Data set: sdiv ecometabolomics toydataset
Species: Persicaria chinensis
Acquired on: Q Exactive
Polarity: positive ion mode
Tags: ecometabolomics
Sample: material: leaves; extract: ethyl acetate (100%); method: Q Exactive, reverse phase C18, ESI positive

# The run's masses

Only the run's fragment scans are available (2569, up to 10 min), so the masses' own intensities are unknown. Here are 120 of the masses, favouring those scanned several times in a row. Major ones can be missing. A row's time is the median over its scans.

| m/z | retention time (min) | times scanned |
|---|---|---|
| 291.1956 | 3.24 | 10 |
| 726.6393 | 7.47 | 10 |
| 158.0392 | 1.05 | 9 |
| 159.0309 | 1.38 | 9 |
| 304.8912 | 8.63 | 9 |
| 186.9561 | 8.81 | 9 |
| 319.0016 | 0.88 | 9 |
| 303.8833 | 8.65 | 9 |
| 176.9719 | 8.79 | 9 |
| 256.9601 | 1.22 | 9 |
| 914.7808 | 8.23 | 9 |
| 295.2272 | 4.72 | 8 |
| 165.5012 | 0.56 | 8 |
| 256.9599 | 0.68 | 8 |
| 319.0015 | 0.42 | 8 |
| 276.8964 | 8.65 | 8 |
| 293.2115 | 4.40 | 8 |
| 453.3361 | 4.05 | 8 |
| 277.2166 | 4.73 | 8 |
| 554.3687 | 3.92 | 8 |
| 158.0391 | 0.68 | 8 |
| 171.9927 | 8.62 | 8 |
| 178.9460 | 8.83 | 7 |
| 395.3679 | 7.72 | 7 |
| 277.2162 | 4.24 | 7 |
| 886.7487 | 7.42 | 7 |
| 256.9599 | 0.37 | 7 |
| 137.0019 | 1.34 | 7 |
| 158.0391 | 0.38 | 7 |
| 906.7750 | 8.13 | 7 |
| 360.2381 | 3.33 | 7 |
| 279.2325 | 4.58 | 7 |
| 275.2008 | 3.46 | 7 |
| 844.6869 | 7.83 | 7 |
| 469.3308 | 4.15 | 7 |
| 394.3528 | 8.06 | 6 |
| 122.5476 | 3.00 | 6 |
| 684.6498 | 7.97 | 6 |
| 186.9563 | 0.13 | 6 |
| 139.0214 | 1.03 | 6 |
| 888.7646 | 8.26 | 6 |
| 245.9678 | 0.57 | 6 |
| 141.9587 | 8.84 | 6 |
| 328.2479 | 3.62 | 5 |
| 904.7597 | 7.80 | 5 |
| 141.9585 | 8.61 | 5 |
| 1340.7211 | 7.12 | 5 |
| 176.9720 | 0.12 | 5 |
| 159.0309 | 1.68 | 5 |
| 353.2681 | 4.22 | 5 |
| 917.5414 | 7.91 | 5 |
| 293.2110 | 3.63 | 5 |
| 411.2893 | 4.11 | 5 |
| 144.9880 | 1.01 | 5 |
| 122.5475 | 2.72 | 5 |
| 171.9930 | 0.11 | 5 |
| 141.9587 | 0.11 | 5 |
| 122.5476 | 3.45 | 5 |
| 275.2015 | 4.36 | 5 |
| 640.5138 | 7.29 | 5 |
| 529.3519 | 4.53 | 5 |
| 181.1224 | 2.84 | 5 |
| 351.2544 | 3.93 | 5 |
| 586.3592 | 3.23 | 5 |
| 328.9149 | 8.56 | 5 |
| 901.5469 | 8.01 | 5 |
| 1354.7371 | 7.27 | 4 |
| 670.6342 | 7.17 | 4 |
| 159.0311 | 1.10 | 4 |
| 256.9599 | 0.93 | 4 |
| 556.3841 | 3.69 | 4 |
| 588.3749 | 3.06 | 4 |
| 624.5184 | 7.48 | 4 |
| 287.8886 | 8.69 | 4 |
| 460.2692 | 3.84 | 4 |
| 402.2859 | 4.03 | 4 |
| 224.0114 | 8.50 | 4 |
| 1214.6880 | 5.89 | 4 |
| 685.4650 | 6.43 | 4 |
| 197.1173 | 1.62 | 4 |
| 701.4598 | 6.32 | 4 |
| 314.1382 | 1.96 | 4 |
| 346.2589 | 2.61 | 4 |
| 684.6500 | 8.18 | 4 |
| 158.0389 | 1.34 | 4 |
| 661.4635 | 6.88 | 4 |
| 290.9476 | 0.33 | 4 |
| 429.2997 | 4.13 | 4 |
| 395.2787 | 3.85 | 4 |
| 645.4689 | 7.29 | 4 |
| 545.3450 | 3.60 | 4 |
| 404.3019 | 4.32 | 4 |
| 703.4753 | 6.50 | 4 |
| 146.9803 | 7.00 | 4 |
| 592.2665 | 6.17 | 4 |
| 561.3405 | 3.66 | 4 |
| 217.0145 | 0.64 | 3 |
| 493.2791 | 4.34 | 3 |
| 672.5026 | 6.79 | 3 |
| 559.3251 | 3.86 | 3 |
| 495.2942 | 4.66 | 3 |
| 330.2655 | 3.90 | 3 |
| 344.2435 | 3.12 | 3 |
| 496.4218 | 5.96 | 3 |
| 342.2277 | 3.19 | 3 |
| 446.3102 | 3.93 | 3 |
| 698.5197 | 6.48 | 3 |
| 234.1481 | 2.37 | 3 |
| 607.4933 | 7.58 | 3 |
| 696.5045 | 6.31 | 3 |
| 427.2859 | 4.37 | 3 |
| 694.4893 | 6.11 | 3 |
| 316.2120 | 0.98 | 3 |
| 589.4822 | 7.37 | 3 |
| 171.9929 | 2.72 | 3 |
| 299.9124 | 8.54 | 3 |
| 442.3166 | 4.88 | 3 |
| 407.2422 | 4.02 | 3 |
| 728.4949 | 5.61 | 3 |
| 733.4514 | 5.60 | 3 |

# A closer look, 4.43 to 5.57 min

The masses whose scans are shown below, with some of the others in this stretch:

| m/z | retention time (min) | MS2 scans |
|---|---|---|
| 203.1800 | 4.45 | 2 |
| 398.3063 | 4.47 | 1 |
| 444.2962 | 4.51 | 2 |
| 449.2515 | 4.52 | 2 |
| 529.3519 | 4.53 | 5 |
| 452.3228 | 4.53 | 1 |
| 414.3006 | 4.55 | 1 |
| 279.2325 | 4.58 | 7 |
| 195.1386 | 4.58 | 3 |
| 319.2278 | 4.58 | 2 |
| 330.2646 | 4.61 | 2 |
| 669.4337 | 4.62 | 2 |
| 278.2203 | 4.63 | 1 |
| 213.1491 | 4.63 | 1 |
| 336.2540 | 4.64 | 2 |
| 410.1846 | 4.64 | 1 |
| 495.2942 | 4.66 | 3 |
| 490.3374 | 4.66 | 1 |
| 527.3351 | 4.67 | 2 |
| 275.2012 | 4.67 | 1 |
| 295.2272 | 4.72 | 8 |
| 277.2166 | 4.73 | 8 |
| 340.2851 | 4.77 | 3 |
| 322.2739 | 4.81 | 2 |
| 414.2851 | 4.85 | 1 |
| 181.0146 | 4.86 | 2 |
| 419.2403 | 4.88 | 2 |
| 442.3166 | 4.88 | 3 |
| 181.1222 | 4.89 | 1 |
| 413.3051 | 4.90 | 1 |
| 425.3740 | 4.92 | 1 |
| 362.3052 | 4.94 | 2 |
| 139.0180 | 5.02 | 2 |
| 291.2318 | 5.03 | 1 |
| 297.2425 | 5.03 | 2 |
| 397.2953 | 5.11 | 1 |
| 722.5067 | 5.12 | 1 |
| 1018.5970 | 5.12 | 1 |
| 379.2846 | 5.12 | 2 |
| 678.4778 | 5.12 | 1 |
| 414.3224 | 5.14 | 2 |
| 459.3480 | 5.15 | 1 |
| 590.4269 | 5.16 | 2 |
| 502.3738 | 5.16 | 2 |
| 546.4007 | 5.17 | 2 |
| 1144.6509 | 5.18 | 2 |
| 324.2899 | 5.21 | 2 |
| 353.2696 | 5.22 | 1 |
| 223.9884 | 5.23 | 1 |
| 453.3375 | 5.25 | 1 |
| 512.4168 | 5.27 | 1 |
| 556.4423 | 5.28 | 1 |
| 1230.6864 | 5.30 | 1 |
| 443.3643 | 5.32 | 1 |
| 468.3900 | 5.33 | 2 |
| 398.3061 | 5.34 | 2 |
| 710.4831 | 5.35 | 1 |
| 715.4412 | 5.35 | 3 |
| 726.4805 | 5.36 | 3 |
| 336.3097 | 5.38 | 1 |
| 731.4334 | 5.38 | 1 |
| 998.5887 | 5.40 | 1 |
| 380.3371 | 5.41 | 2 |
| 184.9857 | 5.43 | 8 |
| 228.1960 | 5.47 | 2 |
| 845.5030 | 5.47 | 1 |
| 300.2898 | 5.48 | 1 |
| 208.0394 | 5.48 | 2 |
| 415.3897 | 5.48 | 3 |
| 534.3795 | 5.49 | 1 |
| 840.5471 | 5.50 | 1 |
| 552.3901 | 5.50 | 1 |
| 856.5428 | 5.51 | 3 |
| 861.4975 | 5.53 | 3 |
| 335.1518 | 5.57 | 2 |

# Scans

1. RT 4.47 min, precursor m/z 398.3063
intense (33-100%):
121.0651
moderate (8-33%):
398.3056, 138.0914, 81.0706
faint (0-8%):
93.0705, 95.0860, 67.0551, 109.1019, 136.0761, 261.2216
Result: Likely formula C26H39NO2 ([M+H]+, ion C26H40NO2+).
Peaks:
398.3056 C26H40NO2+ precursor
138.0914 C8H12NO+
121.0651 C8H9O+
95.0860 C7H11+
93.0705 C7H9+
81.0706 C6H9+
67.0551 C5H7+

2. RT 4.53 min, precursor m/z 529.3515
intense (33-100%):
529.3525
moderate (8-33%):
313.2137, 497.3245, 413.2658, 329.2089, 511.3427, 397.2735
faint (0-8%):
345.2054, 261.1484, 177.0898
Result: Best ion formula, uncertain: C30H50NaO6+.
Peaks:
529.3525 C30H50NaO6+ precursor
511.3427 C30H48NaO5+ (H2O lost)
497.3245 C29H46NaO5+ (CH4O lost)
413.2658 C24H38NaO4+
397.2735 C24H38NaO3+
329.2089 C19H30NaO3+
313.2137 C19H30NaO2+
177.0898 C9H14NaO2+

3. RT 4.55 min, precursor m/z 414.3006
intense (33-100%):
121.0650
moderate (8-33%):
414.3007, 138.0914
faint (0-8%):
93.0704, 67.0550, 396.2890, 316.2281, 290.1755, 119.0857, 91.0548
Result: Composition C26H40NO3+; not identified further.
Peaks:
414.3007 C26H40NO3+ precursor
396.2890 C26H38NO2+ (H2O lost)
138.0914 C8H12NO+
121.0650 C8H9O+
93.0704 C7H9+
67.0550 C5H7+

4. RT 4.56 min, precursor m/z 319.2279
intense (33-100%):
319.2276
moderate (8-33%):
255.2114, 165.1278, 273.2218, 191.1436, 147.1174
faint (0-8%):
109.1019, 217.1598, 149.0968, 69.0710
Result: Level 3: related to the [M+H-H2O]+ ion of 7-hydroxy-1,4a-dimethyl-9-oxo-7-propan-2-yl-2,3,4,4b,5,6,10,10a-octahydrophenanthrene-1-carboxylic acid, CC(C)C1(O)C=C2C(=O)CC3C(C)(C(=O)O)CCCC3(C)C2CC1, with +H2 (+2.0157 Da). Ion formula C20H31O3+. The scaffold is a hypothesis.
Peaks:
319.2276 C20H31O3+ precursor
273.2218 C19H29O+ (CH2O2 lost)
255.2114 C19H27+ (CH2O2 + H2O lost)
217.1598 C15H21O+
191.1436 C13H19O+
165.1278 C11H17O+
149.0968 C10H13O+
147.1174 C11H15+
109.1019 C8H13+

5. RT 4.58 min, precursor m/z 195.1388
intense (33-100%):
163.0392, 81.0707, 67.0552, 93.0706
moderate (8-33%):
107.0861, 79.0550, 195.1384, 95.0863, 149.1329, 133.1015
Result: Composition C12H19O2+; not identified further.
Peaks:
195.1384 C12H19O2+ precursor
149.1329 C11H17+ (CH2O2 lost)
133.1015 C10H13+ (C2H6O2 lost)
107.0861 C8H11+ (C4H8O2 lost)
95.0863 C7H11+
93.0706 C7H9+
81.0707 C6H9+
79.0550 C6H7+
67.0552 C5H7+

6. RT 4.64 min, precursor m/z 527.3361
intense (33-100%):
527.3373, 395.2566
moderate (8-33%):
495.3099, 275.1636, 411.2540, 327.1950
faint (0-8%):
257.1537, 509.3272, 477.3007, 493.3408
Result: Best ion formula, uncertain: C30H48NaO6+. This scan alone may not settle the call.
Peaks:
527.3373 C30H48NaO6+ precursor
509.3272 C30H46NaO5+ (H2O lost)
495.3099 C29H44NaO5+ (CH4O lost)
411.2540 C24H36NaO4+
395.2566 C24H36NaO3+
257.1537 C17H21O2+

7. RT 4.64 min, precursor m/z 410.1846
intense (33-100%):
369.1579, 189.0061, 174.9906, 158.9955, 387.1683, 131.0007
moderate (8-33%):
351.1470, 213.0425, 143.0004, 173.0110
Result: Reads as metal adduct ion.

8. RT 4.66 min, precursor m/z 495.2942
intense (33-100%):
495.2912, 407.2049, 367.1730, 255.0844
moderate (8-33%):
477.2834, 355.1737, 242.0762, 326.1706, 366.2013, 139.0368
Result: Mass differences fit H2O to 477.2834. Formula candidates: C25H44NaO8+, score 0.48.

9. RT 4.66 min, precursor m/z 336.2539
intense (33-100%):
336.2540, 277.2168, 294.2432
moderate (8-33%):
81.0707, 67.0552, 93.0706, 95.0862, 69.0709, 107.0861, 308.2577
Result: Composition C20H34NO3+; not identified further.
Peaks:
336.2540 C20H34NO3+ precursor
308.2577 C19H34NO2+ (CO lost)
294.2432 C18H32NO2+ (C2H2O lost)
277.2168 C18H29O2+ (C2H5NO lost)
107.0861 C8H11+
95.0862 C7H11+
93.0706 C7H9+
81.0707 C6H9+
69.0709 C5H9+
67.0552 C5H7+

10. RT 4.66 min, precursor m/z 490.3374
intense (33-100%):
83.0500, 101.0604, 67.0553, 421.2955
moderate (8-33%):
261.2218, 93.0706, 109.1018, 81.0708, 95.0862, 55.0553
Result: Best ion formula, uncertain: C25H48NO8+.
Peaks:
261.2218 C18H29O+
109.1018 C8H13+
101.0604 C5H9O2+
95.0862 C7H11+
93.0706 C7H9+
83.0500 C5H7O+
81.0708 C6H9+
67.0553 C5H7+
55.0553 C4H7+

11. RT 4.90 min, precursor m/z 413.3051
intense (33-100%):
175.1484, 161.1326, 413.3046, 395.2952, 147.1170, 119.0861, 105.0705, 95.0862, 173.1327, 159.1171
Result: Composition C27H41O3+; not identified further.
Peaks:
413.3046 C27H41O3+ precursor
395.2952 C27H39O2+ (H2O lost)
175.1484 C13H19+
173.1327 C13H17+
161.1326 C12H17+
159.1171 C12H15+
147.1170 C11H15+
119.0861 C9H11+
105.0705 C8H9+
95.0862 C7H11+

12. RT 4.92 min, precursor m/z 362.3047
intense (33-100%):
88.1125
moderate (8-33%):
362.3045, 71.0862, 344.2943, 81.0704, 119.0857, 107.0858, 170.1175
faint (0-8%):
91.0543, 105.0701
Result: Composition C23H40NO2+; not identified further.
Peaks:
362.3045 C23H40NO2+ precursor
344.2943 C23H38NO+ (H2O lost)
170.1175 C9H16NO2+
119.0857 C9H11+
107.0858 C8H11+
105.0701 C8H9+
91.0543 C7H7+
88.1125 C5H14N+
81.0704 C6H9+
71.0862 C5H11+

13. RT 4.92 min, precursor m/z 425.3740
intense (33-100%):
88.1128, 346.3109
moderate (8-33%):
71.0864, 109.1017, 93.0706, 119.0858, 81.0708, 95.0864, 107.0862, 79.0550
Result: Formula candidates: C25H49N2O3+, score 0.72. Top candidate: [M+H]+ of C25H48N2O3. Assuming C25H49N2O3+: assigned ions: 346.3109 C23H40NO+, 119.0858 C9H11+, 109.1017 C8H13+, 107.0862 C8H11+, 95.0864 C7H11+, 93.0706 C7H9+, 88.1128 C5H14N+, 81.0708 C6H9+, 79.0550 C6H7+, 71.0864 C5H11+.

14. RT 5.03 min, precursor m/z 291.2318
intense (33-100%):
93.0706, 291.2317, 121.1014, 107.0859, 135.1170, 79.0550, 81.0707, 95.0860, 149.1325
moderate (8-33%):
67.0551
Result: Composition C19H31O2+; not identified further.
Peaks:
291.2317 C19H31O2+ precursor
149.1325 C11H17+
135.1170 C10H15+
121.1014 C9H13+
107.0859 C8H11+
95.0860 C7H11+
93.0706 C7H9+
81.0707 C6H9+
79.0550 C6H7+
67.0551 C5H7+

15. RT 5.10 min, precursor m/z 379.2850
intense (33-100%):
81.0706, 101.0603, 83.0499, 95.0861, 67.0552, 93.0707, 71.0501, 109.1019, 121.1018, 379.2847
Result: Composition C23H39O4+; not identified further.
Peaks:
379.2847 C23H39O4+ precursor
121.1018 C9H13+
109.1019 C8H13+
101.0603 C5H9O2+
95.0861 C7H11+
93.0707 C7H9+
83.0499 C5H7O+
81.0706 C6H9+
71.0501 C4H7O+
67.0552 C5H7+

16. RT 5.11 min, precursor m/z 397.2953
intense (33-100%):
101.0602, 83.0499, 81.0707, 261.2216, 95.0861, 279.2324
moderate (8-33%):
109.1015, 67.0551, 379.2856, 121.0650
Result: Composition C23H41O5+; not identified further.
Peaks:
379.2856 C23H39O4+ (H2O lost)
279.2324 C18H31O2+
261.2216 C18H29O+
121.0650 C8H9O+
109.1015 C8H13+
101.0602 C5H9O2+
95.0861 C7H11+
83.0499 C5H7O+
81.0707 C6H9+
67.0551 C5H7+

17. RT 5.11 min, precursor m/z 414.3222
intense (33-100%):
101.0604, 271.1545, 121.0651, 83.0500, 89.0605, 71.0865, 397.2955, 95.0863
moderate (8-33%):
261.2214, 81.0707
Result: Composition C23H44NO5+; not identified further.
Peaks:
397.2955 C23H41O5+ (NH3 lost)
271.1545 C14H23O5+
121.0651 C8H9O+
101.0604 C5H9O2+
95.0863 C7H11+
83.0500 C5H7O+
81.0707 C6H9+
71.0865 C5H11+

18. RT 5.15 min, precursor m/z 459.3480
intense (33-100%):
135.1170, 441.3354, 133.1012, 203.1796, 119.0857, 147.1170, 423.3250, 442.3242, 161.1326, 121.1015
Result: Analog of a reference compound (CC(=O)OC(C)(C)C1CCC(C)(C2CCC3(C)C2CCC2C4(C)CCC(=O)C(C)(C)C4CCC23C)O1); mass difference -42.0470, -C3H6. Formula C29H46O4, [M+H]+. The formula is firmer than the structure.
Peaks:
441.3354 C29H45O3+ (H2O lost)
203.1796 C15H23+
161.1326 C12H17+
147.1170 C11H15+
135.1170 C10H15+
133.1012 C10H13+
121.1015 C9H13+
119.0857 C9H11+

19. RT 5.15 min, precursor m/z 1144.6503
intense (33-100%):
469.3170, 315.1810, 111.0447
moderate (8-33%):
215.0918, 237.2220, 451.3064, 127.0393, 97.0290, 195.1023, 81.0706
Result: Small ions: 111.0447 C6H7O2+, 97.0290 C5H5O2+, 81.0706 C6H9+.

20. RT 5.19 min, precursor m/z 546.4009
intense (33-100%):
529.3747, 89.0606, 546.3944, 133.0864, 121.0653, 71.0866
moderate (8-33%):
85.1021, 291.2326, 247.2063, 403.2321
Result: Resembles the [M+NH4]+ spectrum of Nonoxynol-9 (CCCCCCCCCc1ccc(OCCOCCOCCOCCOCCOCCOCCOCCOCCO)cc1, m/z 634.4525); the precursor differs by -C4H8O2. That gives C29H52O8 ([M+NH4]+). Treat the relationship as a lead only.
Peaks:
529.3747 C29H53O8+ (NH3 lost)
403.2321 C20H35O8+
291.2326 C19H31O2+
247.2063 C17H27O+
121.0653 C8H9O+
85.1021 C6H13+
71.0866 C5H11+

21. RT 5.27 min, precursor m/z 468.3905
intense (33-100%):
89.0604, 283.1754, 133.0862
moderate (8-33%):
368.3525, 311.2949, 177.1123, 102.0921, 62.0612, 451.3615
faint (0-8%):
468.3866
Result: Composition C24H54NO7+; not identified further.
Peaks:
468.3866 C24H54NO7+ precursor
451.3615 C24H51O7+ (NH3 lost)
368.3525 C23H46NO2+
283.1754 C12H27O7+

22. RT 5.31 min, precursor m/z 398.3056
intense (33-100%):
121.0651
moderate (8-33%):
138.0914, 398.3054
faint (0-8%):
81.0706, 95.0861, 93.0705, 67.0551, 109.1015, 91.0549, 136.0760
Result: Composition C26H40NO2+; not identified further.
Peaks:
398.3054 C26H40NO2+ precursor
138.0914 C8H12NO+
121.0651 C8H9O+
95.0861 C7H11+
93.0705 C7H9+
81.0706 C6H9+
67.0551 C5H7+

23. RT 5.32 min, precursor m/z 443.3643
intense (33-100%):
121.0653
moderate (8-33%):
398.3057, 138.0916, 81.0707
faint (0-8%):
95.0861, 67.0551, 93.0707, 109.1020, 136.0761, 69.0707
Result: Best ion formula, uncertain: C28H47N2O2+.
Peaks:
398.3057 C26H40NO2+ (C2H7N lost)
138.0916 C8H12NO+
121.0653 C8H9O+
109.1020 C8H13+
95.0861 C7H11+
93.0707 C7H9+
81.0707 C6H9+
67.0551 C5H7+

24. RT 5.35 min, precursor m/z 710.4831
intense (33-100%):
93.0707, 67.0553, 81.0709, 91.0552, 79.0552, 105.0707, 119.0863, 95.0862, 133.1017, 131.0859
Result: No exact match. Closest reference: Momordicoside L, CC(CC=CC(C)(C)O)C1CCC2(C)C3C(OC4OC(CO)C(O)C(O)C4O)C=C4C(CCC(O)C4(C)C)C3(C=O)CCC12C ([M+NH4]+ 652.4419), shifted by +58.0419 (+C3H6O). So [M+NH4]+ of C39H64O10. The scaffold is a hypothesis.
Peaks:
133.1017 C10H13+
131.0859 C10H11+
119.0863 C9H11+
105.0707 C8H9+
95.0862 C7H11+
93.0707 C7H9+
91.0552 C7H7+
81.0709 C6H9+
79.0552 C6H7+
67.0553 C5H7+

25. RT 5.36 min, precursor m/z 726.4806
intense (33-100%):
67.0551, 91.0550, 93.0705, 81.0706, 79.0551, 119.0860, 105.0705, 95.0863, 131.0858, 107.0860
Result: Small ions: 131.0858 C10H11+, 119.0860 C9H11+, 107.0860 C8H11+, 105.0705 C8H9+, 95.0863 C7H11+, 93.0705 C7H9+, 91.0550 C7H7+, 81.0706 C6H9+, 79.0551 C6H7+, 67.0551 C5H7+. Commonly read as 91.0550 (benzyl or tropylium), though other structures fit. Formula candidates: C39H68NO11+, score 0.16.

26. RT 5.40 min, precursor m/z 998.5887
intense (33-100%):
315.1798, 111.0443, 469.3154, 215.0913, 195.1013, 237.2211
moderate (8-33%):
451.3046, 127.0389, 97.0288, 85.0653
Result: Small ions: 85.0653 C5H9O+.

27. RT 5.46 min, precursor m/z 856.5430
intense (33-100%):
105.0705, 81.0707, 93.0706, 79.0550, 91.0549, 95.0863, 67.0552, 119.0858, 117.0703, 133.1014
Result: Small ions: 133.1014 C10H13+, 119.0858 C9H11+, 117.0703 C9H9+, 105.0705 C8H9+, 95.0863 C7H11+, 93.0706 C7H9+, 91.0549 C7H7+, 81.0707 C6H9+, 79.0550 C6H7+, 67.0552 C5H7+. Commonly read as 91.0549 (benzyl or tropylium), though other structures fit.

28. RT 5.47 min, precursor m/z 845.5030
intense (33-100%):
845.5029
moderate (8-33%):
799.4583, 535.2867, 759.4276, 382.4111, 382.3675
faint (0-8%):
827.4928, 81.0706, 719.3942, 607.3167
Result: Mass differences fit H2O to 827.4928. Small ions: 81.0706 C6H9+.

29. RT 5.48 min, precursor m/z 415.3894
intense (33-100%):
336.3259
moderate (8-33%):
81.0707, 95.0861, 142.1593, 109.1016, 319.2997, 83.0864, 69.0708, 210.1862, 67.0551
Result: Formula candidates: C24H51N2O3+, score 0.56. Top candidate: [M+H]+ of C24H50N2O3. Assuming C24H51N2O3+: assigned product ions: 336.3259 C22H42NO+, 319.2997 C22H39O+, 210.1862 C13H24NO+, 142.1593 C9H20N+, 109.1016 C8H13+, 95.0861 C7H11+, 83.0864 C6H11+, 81.0707 C6H9+, 69.0708 C5H9+, 67.0551 C5H7+.

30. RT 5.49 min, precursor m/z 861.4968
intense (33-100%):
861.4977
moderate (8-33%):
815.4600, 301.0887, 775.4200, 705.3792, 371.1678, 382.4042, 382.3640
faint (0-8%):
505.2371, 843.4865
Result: Mass differences fit H2O to 843.4865, C2H6O to 815.4600.

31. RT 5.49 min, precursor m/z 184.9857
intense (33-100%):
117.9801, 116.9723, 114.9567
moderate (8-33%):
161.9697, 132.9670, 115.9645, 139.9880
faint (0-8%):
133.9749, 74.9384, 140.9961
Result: Reads as inorganic or metal-containing ion.

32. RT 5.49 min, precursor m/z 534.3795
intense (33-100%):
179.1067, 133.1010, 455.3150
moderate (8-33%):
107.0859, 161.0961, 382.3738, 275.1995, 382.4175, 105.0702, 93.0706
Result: Best ion formula, uncertain: C31H52NO6+.
Peaks:
455.3150 C29H43O4+
275.1995 C18H27O2+
179.1067 C11H15O2+
161.0961 C11H13O+
133.1010 C10H13+
107.0859 C8H11+
105.0702 C8H9+
93.0706 C7H9+

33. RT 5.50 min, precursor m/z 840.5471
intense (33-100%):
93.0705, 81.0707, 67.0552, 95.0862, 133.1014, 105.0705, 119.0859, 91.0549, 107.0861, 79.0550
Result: Small ions: 133.1014 C10H13+, 119.0859 C9H11+, 107.0861 C8H11+, 105.0705 C8H9+, 95.0862 C7H11+, 93.0705 C7H9+, 91.0549 C7H7+, 81.0707 C6H9+, 79.0550 C6H7+, 67.0552 C5H7+. Commonly read as 91.0549 (benzyl or tropylium), though other structures fit.

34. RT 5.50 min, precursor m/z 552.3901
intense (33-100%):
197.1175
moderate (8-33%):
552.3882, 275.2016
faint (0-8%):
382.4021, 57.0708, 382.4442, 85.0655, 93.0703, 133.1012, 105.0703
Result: Best ion formula, uncertain: C31H54NO7+. Another ion of the same compound would help confirm this.
Peaks:
552.3882 C31H54NO7+ precursor
275.2016 C18H27O2+
197.1175 C11H17O3+
133.1012 C10H13+
93.0703 C7H9+
85.0655 C5H9O+
57.0708 C4H9+

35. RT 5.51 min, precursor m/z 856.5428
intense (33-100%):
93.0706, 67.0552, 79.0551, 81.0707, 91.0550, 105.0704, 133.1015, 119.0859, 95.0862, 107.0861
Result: Small ions: 133.1015 C10H13+, 119.0859 C9H11+, 107.0861 C8H11+, 105.0704 C8H9+, 95.0862 C7H11+, 93.0706 C7H9+, 91.0550 C7H7+, 81.0707 C6H9+, 79.0551 C6H7+, 67.0552 C5H7+. Commonly read as 91.0550 (benzyl or tropylium), though other structures fit.

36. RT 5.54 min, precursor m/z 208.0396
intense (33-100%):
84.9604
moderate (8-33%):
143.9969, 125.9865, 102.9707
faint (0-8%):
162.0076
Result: Reads as calcium adduct ion (CaC7H10N3O2+).

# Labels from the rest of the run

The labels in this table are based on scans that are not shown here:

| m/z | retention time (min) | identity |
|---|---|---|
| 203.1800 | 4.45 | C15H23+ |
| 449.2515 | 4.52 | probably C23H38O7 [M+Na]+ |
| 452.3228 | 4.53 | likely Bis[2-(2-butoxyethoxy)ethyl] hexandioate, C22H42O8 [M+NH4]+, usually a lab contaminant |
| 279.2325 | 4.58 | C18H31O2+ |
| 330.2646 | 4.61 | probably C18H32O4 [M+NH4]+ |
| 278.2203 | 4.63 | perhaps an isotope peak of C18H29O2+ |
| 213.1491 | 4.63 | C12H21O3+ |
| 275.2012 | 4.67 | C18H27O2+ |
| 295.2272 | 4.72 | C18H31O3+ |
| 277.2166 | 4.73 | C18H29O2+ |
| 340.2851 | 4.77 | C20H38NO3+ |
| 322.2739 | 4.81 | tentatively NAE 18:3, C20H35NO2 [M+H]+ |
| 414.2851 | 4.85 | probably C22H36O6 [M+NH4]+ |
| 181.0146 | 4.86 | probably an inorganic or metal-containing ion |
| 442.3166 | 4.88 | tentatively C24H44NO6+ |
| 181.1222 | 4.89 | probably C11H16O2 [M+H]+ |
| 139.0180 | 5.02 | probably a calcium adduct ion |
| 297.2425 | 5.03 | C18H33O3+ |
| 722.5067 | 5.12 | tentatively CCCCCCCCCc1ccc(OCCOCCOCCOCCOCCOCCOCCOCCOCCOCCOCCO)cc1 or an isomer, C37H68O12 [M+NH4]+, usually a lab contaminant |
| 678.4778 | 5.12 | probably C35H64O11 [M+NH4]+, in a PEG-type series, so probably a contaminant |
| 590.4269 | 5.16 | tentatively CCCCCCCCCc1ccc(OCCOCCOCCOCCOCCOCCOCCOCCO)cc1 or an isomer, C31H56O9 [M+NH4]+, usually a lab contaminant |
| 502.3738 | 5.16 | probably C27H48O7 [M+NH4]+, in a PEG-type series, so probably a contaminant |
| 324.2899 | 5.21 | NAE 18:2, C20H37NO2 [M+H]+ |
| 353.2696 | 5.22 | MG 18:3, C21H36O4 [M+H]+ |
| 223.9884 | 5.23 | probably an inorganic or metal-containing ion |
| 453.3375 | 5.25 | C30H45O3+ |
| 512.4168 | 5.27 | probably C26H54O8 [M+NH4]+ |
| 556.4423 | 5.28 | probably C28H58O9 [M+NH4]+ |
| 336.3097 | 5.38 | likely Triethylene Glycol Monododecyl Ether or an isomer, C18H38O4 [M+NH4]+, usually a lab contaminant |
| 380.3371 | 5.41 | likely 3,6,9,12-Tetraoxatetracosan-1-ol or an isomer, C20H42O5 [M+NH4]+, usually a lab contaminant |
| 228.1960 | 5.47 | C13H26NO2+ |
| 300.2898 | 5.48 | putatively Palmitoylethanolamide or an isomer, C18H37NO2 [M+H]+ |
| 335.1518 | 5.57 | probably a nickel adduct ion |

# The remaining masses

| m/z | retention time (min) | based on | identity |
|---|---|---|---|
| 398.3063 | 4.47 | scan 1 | probably C26H39NO2 [M+H]+ |
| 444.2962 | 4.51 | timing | probably [M+NH4]+ of the molecule that gives 449.2515 (C23H38O7) |
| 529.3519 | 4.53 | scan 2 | tentatively C30H50NaO6+ |
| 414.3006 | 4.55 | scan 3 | C26H40NO3+ |
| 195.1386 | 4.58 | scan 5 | C12H19O2+ |
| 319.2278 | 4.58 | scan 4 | C20H31O3+ |
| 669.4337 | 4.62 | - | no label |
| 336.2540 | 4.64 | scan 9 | C20H34NO3+ |
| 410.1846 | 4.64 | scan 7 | probably a metal adduct ion |
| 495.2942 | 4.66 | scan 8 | no label |
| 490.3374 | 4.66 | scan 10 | tentatively C25H48NO8+ |
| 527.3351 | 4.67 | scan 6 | tentatively C30H48NaO6+ |
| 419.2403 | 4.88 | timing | probably [M+Na]+ of the molecule that gives 414.2851 (C22H36O6) |
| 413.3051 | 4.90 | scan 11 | C27H41O3+ |
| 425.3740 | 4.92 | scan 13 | no label |
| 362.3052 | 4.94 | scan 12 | C23H40NO2+ |
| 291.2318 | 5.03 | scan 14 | C19H31O2+ |
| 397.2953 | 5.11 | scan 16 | C23H41O5+ |
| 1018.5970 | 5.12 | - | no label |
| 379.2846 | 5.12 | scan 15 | C23H39O4+ |
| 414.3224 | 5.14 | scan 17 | C23H44NO5+ |
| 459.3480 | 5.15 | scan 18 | probably C29H46O4 [M+H]+ |
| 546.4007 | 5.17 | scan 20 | probably C29H52O8 [M+NH4]+, in a PEG-type series, so probably a contaminant |
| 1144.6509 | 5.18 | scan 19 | no label |
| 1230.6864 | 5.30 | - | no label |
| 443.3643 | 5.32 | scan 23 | tentatively C28H47N2O2+ |
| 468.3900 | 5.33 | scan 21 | C24H54NO7+ |
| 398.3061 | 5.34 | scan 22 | C26H40NO2+ |
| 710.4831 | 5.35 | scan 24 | probably C39H64O10 [M+NH4]+ |
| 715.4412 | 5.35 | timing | probably [M+Na]+ of the molecule that gives 710.4831 (C39H64O10) |
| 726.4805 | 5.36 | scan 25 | no label |
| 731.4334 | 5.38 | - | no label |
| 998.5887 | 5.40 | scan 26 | no label |
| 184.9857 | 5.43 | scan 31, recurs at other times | probably an inorganic or metal-containing ion (perhaps background, or a peak's tail) |
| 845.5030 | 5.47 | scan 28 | no label |
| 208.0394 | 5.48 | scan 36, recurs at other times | probably a calcium adduct ion (perhaps background, or a peak's tail) |
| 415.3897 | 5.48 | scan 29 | no label |
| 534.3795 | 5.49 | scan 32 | tentatively C31H52NO6+ |
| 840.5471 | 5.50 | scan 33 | no label |
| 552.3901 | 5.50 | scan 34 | tentatively C31H54NO7+ |
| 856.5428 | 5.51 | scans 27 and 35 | no label |
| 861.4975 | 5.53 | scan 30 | no label |

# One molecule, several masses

- At 4.52 min, 2 masses probably come from one molecule, C23H38O7: 449.2515 [M+Na]+ and 444.2962 [M+NH4]+.
- At 4.85 min, 2 masses probably come from one molecule, C22H36O6: 414.2851 [M+NH4]+ and 419.2403 [M+Na]+.
- At 5.35 min, 2 masses probably come from one molecule, C39H64O10: 710.4831 [M+NH4]+ and 715.4412 [M+Na]+.